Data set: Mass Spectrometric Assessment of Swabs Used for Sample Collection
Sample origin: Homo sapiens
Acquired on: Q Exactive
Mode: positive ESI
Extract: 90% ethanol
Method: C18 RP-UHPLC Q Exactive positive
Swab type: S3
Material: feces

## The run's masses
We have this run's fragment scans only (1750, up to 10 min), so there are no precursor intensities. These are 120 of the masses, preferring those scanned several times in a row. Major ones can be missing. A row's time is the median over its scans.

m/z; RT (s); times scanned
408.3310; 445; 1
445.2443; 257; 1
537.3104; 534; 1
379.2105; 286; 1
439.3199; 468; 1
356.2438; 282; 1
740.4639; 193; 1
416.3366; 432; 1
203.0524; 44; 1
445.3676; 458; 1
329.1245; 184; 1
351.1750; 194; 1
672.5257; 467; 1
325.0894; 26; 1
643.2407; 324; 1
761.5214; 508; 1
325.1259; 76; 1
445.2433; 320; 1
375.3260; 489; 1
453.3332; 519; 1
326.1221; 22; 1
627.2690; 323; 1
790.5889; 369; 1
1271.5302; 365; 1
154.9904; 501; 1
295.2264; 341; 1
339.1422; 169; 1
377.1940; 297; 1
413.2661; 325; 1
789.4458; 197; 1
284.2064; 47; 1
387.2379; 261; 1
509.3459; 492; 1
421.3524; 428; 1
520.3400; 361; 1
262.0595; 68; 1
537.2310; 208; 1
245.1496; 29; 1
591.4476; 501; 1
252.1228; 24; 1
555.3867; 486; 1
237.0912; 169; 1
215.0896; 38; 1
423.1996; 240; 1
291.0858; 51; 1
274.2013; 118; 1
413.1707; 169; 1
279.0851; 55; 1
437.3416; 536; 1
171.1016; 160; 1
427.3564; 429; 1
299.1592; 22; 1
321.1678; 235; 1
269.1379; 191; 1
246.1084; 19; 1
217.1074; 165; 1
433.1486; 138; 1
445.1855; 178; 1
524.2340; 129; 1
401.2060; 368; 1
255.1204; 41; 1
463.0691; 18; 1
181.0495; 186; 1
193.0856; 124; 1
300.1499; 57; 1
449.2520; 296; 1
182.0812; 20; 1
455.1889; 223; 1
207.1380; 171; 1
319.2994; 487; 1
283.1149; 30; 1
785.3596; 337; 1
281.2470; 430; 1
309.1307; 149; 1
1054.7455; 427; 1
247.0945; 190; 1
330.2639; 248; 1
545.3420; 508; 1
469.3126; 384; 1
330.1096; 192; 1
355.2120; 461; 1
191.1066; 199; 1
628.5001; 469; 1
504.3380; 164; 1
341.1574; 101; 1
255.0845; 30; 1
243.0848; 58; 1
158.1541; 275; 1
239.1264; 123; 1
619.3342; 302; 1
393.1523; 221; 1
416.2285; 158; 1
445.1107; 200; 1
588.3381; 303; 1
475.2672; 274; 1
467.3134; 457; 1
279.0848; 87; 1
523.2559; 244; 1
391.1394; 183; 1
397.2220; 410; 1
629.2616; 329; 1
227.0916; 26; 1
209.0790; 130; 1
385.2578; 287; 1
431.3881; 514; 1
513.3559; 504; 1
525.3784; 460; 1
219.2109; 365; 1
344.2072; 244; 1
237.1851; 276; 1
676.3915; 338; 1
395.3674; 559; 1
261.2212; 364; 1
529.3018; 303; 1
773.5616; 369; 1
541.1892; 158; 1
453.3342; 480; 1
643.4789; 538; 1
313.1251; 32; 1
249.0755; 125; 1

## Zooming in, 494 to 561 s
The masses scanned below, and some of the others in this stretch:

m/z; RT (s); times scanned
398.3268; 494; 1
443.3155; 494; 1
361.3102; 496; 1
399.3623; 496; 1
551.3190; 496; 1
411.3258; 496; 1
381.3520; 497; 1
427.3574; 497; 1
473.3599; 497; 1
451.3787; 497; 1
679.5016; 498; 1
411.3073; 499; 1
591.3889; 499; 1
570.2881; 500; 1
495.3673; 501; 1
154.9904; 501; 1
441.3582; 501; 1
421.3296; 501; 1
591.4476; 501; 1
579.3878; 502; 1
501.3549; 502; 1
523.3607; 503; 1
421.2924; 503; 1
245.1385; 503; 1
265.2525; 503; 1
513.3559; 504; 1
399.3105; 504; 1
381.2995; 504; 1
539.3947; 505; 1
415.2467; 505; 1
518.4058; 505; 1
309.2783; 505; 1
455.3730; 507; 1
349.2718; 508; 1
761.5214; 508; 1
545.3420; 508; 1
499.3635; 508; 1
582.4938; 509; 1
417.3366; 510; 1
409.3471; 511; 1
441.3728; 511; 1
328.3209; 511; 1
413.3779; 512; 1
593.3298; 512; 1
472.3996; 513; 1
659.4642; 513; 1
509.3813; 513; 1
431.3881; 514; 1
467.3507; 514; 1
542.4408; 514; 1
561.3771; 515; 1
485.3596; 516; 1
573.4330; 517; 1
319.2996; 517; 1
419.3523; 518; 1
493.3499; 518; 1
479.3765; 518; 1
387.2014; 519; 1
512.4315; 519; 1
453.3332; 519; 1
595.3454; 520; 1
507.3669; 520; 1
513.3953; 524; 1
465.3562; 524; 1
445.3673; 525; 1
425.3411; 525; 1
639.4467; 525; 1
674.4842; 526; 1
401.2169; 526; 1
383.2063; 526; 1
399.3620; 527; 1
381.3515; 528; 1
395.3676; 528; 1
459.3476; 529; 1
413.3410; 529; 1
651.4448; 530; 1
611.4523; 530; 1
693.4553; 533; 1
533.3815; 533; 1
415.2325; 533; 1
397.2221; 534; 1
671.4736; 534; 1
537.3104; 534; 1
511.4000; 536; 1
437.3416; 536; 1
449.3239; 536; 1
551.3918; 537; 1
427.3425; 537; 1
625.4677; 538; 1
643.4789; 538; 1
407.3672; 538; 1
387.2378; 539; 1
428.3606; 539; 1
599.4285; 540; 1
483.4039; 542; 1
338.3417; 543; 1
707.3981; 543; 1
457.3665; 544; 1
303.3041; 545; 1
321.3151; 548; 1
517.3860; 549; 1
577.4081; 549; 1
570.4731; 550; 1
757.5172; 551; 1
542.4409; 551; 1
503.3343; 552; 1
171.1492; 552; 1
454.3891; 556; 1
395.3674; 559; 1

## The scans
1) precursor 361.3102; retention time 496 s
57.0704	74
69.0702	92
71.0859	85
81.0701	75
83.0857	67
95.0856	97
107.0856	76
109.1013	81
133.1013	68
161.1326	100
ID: Best ion formula, uncertain: C24H41O2+.

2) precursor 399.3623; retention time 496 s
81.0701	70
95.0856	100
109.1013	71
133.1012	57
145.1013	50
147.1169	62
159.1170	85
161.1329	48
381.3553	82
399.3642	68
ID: Composition C28H47O+; not identified further. Likely class: Steroids and steroid derivatives.

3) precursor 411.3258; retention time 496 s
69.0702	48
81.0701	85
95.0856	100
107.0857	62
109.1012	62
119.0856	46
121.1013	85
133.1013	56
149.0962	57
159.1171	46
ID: Composition C28H43O2+; not identified further.

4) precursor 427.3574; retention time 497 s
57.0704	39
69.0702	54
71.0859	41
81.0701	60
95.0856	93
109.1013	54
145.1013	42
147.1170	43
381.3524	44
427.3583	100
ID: Composition C29H47O2+; not identified further. Likely class: Steroids and steroid derivatives.
Chance of each structure for C29H46O2 [M+H]+: 0.07 CCC(CCC(C)C1CCC2(C)C1CCC1C2CC(=O)C2=CC(=O)CCC21C)C(C)C; 0.06 CCC(CCC(C)C1CCC2C3=CC(=O)C4CC(=O)CCC4(C)C3CCC21C)C(C)C (in silico); 0.87 none of these

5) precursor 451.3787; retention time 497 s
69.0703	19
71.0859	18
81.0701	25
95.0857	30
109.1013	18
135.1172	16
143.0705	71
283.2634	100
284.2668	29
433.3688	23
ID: Level 4: C28H51O4+.

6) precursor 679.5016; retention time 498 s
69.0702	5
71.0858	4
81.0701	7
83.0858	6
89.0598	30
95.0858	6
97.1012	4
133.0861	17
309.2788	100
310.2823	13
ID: Composition C36H71O11+; not identified further. Likely class: Fatty Acyls.

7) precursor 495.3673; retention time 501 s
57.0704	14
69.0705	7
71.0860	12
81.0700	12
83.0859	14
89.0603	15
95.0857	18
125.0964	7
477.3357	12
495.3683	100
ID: Level 4: C29H50O6 | [M+H]+.

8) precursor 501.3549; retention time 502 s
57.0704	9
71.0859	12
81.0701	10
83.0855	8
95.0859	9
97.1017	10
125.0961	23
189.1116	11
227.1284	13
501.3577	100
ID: Composition C29H50NaO5+; not identified further. This ion alone may not settle the call.

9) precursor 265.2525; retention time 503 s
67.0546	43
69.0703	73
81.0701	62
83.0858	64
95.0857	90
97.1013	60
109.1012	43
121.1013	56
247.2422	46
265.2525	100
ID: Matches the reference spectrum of FA 18:1: C18H34O2, ion [M+H-H2O]+.

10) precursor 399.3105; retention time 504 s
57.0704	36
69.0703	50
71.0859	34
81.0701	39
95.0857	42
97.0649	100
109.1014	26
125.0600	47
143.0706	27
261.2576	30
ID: Best ion formula, uncertain: C23H43O5+.

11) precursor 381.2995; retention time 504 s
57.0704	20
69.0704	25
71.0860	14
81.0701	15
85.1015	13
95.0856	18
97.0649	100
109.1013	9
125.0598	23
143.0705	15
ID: Composition C23H41O4+; not identified further.

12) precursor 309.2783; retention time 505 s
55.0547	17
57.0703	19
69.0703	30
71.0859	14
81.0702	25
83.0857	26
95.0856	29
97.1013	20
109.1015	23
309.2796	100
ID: Composition C20H37O2+; not identified further.

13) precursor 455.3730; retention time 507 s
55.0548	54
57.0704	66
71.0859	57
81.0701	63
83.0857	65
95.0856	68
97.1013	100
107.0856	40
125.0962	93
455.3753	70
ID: Best ion formula, uncertain: C27H51O5+. Likely class: Glycerolipids.

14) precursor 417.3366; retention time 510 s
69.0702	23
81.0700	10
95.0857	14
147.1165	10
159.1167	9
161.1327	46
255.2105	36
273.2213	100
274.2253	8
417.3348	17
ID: Level 2: Tigogenin | C27H44O3 | [M+H]+ | C1C2OC3(CCC(C)CO3)C(C)C2C2(C)CCC3C(CCC4CC(O)CCC43C)C12. Belongs to Lipids and lipid-like molecules / Prenol lipids.

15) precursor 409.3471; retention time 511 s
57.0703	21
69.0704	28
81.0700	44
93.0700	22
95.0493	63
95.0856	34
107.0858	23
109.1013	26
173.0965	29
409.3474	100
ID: Best ion formula, uncertain: C29H45O+.

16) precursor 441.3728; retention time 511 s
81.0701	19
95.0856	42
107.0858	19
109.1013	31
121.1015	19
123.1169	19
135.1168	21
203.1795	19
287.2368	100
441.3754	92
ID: Ion C30H49O2+, likely [M+H]+ of C30H48O2; structure open. Likely class: Prenol lipids.

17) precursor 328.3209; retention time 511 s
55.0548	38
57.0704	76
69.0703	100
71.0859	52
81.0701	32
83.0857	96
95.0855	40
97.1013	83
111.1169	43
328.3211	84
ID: Composition C20H42NO2+; not identified further. Likely class: Fatty Acyls.

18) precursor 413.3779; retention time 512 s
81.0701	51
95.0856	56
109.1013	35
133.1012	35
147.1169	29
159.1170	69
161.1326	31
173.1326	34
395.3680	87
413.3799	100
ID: Composition C29H49O+; not identified further. Likely class: Steroids and steroid derivatives.

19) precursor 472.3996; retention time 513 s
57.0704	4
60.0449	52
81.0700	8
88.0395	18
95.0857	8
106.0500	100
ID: Composition C27H54NO5+; not identified further.

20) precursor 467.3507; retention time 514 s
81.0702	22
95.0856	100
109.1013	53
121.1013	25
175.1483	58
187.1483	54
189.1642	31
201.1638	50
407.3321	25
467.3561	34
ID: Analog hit: methyl betulonate | C=C(C)C1CCC2(C(=O)OC)CCC3(C)C(CCC4C5(C)CCC(=O)C(C)(C)C5CCC43C)C12 | [M+H-H2O]+ | delta +15.9949 | +O. Ion formula C31H47O3+. Reads as an extra oxygen (hydroxylated or oxidized form). The formula is firmer than the structure.

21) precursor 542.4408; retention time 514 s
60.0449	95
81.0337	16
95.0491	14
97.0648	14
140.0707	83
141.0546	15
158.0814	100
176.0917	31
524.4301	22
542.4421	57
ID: Best ion formula, uncertain: C31H60NO6+.

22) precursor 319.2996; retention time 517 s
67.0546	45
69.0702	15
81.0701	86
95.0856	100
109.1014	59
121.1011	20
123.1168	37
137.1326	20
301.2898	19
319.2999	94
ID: Composition C22H39O+; not identified further. Likely class: Fatty Acyls.

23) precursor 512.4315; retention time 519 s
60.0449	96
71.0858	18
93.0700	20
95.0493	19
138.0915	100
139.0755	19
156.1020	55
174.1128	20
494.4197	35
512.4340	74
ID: Best ion formula, uncertain: C30H58NO5+. This ion alone may not settle the call.

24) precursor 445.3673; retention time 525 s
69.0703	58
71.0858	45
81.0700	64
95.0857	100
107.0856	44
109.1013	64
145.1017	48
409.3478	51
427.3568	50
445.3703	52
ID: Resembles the [M+H-H2O]+ spectrum of cholestan-6-oxo-3,5-diol (LMST01010126) (CC(C)CCCC(C)C1CCC2C3CC(=O)C4(O)CC(O)CCC4(C)C3CCC12C, m/z 401.3414); the precursor differs by +C2H4O. That gives C29H49O3+. The link is tentative.

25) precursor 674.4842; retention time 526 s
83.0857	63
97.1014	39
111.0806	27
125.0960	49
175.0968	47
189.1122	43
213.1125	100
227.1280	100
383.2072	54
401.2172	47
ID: Best ion formula, uncertain: C36H68NO10+.

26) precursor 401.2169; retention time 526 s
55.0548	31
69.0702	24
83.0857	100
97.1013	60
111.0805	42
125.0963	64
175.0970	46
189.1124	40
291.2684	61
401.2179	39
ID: Best ion formula, uncertain: C20H33O8+.

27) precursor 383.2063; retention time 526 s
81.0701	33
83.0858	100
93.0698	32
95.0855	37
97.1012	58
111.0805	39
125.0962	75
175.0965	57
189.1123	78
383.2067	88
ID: Best ion formula, uncertain: C20H31O7+.

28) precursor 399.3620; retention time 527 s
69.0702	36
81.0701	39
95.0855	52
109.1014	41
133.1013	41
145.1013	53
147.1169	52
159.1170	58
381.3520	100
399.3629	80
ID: Losses from the precursor: H2O to 381.3520. Fragments with one fitting formula: 159.1170 C12H15+, 147.1169 C11H15+, 145.1013 C11H13+, 109.1014 C8H13+, 95.0855 C7H11+.

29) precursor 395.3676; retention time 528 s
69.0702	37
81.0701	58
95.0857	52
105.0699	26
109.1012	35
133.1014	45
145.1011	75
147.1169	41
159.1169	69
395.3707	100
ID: Fragments with one fitting formula: 159.1169 C12H15+, 145.1011 C11H13+, 133.1014 C10H13+, 95.0857 C7H11+, 81.0701 C6H9+. Formula candidates: C29H47+, score 0.88.

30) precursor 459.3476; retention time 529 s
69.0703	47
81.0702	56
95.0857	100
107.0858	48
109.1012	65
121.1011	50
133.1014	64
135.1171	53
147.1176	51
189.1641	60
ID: Ion C29H47O4+, likely [M+H]+ of C29H46O4; structure open.

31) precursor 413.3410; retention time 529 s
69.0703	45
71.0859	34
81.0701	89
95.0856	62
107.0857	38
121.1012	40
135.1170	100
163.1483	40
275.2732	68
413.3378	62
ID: Fragments with one fitting formula: 163.1483 C12H19+, 135.1170 C10H15+, 95.0856 C7H11+, 81.0701 C6H9+, 69.0703 C5H9+.

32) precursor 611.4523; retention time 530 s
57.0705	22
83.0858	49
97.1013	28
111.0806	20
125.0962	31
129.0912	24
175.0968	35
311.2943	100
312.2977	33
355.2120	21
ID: Fragments with one fitting formula: 129.0912 C7H13O2+, 111.0806 C7H11O+, 97.1013 C7H13+, 83.0858 C6H11+, 57.0705 C4H9+. Formula candidates: C35H63O8+, score 0.60. The first would be C35H62O8 as [M+H]+.

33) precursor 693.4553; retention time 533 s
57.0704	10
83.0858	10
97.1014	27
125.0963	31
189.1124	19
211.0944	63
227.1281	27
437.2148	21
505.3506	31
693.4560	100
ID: Best ion formula, uncertain: C37H66NaO10+.

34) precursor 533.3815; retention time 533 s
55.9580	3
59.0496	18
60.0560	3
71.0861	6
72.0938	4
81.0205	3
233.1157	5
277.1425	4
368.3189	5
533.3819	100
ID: Fragments with one fitting formula: 71.0861 C5H11+, 59.0496 C3H7O+.

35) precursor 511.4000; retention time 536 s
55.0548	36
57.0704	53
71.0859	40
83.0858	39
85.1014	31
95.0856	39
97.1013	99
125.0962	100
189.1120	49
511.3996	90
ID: Best ion formula, uncertain: C30H55O6+. Likely class: Glycerolipids.

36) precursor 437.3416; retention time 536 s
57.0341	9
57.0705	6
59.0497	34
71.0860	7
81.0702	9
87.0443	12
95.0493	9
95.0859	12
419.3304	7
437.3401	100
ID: Best ion formula, uncertain: C30H45O2+.

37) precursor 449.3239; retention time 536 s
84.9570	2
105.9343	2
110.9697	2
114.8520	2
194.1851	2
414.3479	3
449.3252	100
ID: Composition C25H46NaO5+; not identified further. This ion alone may not settle the call.

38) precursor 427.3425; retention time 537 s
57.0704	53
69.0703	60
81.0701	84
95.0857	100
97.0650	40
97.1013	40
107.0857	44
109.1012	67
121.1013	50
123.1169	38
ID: Best ion formula, uncertain: C25H47O5+.

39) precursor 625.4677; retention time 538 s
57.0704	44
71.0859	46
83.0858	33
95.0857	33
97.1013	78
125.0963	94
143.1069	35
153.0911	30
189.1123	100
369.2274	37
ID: Composition C36H65O8+; not identified further. This ion alone may not settle the call.

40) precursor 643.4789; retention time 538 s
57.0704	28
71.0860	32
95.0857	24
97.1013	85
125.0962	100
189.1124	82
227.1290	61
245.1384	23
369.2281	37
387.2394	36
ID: Ion C36H67O9+, likely [M+H]+ of C36H66O9; structure open.

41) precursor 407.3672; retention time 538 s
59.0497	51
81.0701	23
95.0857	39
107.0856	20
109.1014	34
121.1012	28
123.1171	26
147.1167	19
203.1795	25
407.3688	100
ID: Composition C30H47+; not identified further.

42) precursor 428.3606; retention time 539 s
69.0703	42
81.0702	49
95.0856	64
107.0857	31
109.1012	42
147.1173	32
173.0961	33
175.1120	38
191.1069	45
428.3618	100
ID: Best ion formula, uncertain: C29H47O2+. The selected precursor is its M+1 isotope peak.

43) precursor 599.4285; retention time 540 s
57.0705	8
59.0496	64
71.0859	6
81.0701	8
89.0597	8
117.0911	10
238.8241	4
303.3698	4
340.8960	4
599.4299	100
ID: Fragments with one fitting formula: 117.0911 C6H13O2+, 89.0597 C4H9O2+, 81.0701 C6H9+, 59.0496 C3H7O+, 57.0705 C4H9+. Formula candidates: C37H59O6+, score 0.14; C35H60NaO6+, score 0.11.

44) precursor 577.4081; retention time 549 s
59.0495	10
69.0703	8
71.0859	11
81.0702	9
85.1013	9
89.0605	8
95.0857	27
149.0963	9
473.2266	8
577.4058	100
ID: Fragments with one fitting formula: 149.0963 C10H13O+, 95.0857 C7H11+, 81.0702 C6H9+, 71.0859 C5H11+, 59.0495 C3H7O+. Formula candidates: C34H57O7+, score 0.24.

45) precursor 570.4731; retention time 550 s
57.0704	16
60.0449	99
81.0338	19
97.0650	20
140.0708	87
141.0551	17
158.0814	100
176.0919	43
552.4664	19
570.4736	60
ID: Best ion formula, uncertain: C33H64NO6+. This spectrum alone may not be enough to confirm it.
Chance of each structure for C33H63NO6 [M+H]+: 0.12 CC(C)CCCCCCCCCCC(CC(=O)NCC(=O)O)OC(=O)CC(O)CCCCCCCCCC(C)C (in silico); 0.88 none of these

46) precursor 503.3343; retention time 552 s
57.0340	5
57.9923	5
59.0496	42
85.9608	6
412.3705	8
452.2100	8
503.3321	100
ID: Best ion formula, uncertain: C28H48NaO6+.
Chance of each structure for C28H48O6 [M+Na]+: 0.13 Brassinolide, CC(C)C(C)C(O)C(O)C(C)C1CCC2C3COC(=O)C4CC(O)C(O)CC4(C)C3CCC12C; 0.87 none of these

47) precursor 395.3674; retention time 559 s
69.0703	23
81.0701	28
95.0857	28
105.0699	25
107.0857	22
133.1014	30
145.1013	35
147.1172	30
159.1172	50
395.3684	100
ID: Ion C29H47+, likely [M+H-2H2O]+ of C29H50O2; structure open.

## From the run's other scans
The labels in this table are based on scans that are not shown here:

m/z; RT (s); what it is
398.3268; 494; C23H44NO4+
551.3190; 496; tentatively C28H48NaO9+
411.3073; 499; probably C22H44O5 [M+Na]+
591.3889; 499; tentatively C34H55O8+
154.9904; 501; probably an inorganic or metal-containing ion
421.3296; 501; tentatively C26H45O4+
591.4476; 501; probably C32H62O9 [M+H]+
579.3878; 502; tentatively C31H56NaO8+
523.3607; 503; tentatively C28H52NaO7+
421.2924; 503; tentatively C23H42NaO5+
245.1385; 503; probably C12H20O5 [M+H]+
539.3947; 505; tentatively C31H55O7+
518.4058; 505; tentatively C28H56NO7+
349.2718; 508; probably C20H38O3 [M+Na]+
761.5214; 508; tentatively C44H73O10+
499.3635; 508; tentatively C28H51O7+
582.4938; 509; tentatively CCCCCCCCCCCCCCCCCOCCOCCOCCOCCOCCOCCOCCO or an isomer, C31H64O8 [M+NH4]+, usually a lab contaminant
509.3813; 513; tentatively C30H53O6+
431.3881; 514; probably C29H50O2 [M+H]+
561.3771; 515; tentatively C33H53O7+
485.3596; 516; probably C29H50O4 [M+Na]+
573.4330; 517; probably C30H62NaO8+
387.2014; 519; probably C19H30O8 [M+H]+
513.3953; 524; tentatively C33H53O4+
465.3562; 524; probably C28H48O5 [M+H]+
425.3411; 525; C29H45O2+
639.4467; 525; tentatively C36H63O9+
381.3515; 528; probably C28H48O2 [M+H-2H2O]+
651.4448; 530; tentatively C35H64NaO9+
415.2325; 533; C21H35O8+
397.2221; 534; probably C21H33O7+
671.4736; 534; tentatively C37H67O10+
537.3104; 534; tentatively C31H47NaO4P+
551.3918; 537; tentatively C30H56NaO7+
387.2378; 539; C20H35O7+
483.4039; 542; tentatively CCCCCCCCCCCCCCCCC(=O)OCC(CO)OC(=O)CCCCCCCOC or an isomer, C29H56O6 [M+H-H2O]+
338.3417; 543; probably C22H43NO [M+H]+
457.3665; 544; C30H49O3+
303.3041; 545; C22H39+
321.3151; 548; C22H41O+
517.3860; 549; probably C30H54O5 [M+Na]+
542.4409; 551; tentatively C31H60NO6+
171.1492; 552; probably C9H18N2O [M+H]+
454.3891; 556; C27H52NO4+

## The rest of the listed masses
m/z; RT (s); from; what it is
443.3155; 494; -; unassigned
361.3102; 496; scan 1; tentatively C24H41O2+
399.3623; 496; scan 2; C28H47O+
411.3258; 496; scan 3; C28H43O2+
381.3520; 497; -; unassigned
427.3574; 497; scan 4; C29H47O2+
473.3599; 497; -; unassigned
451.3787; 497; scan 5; C28H51O4+
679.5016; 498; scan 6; C36H71O11+
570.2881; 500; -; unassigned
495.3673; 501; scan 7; probably C29H50O6 [M+H]+
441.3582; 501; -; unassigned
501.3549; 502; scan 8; probably C29H50NaO5+
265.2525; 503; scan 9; putatively FA 18:1, C18H34O2 [M+H-H2O]+
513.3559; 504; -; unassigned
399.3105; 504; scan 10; tentatively C23H43O5+
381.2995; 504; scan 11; C23H41O4+
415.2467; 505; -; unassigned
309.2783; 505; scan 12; C20H37O2+
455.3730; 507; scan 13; tentatively C27H51O5+
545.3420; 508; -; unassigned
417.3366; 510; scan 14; putatively Tigogenin, C27H44O3 [M+H]+
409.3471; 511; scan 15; tentatively C29H45O+
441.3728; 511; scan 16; probably C30H48O2 [M+H]+
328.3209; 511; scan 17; C20H42NO2+
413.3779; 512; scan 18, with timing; probably [M+H-H2O]+ of the molecule that gives 431.3881 (C29H50O2)
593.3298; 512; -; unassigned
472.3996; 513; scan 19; C27H54NO5+
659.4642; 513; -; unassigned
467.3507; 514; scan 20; C31H47O3+
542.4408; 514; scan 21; tentatively C31H60NO6+
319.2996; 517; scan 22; C22H39O+
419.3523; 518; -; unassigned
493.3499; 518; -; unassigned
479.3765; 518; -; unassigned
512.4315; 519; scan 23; tentatively C30H58NO5+
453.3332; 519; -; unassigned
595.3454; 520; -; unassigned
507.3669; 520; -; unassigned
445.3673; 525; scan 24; C29H49O3+
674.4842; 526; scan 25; tentatively C36H68NO10+
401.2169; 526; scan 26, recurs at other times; tentatively C20H33O8+ (perhaps background, or a peak's tail)
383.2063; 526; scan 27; tentatively C20H31O7+
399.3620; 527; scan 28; unassigned
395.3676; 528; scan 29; unassigned
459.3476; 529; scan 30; probably C29H46O4 [M+H]+
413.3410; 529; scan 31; unassigned
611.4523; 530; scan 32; unassigned
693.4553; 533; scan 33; tentatively C37H66NaO10+
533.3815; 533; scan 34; unassigned
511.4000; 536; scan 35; tentatively C30H55O6+
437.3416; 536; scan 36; tentatively C30H45O2+
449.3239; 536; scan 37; probably C25H46NaO5+
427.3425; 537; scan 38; tentatively C25H47O5+
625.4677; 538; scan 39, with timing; probably [M+H-H2O]+ of the molecule that gives 643.4789 (C36H66O9)
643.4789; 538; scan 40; probably C36H66O9 [M+H]+
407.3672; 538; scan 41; C30H47+
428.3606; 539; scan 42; perhaps an isotope peak of C29H47O2+
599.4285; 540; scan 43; unassigned
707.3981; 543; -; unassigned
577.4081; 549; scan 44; unassigned
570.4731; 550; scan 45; tentatively C33H64NO6+
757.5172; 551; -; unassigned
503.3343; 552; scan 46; tentatively C28H48NaO6+
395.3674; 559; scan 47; probably C29H50O2 [M+H-2H2O]+

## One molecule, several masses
- At 514 s, 2 masses probably come from one molecule, C29H50O2: 431.3881 [M+H]+ and 413.3779 [M+H-H2O]+.
- At 538 s, 2 masses probably come from one molecule, C36H66O9: 643.4789 [M+H]+ and 625.4677 [M+H-H2O]+.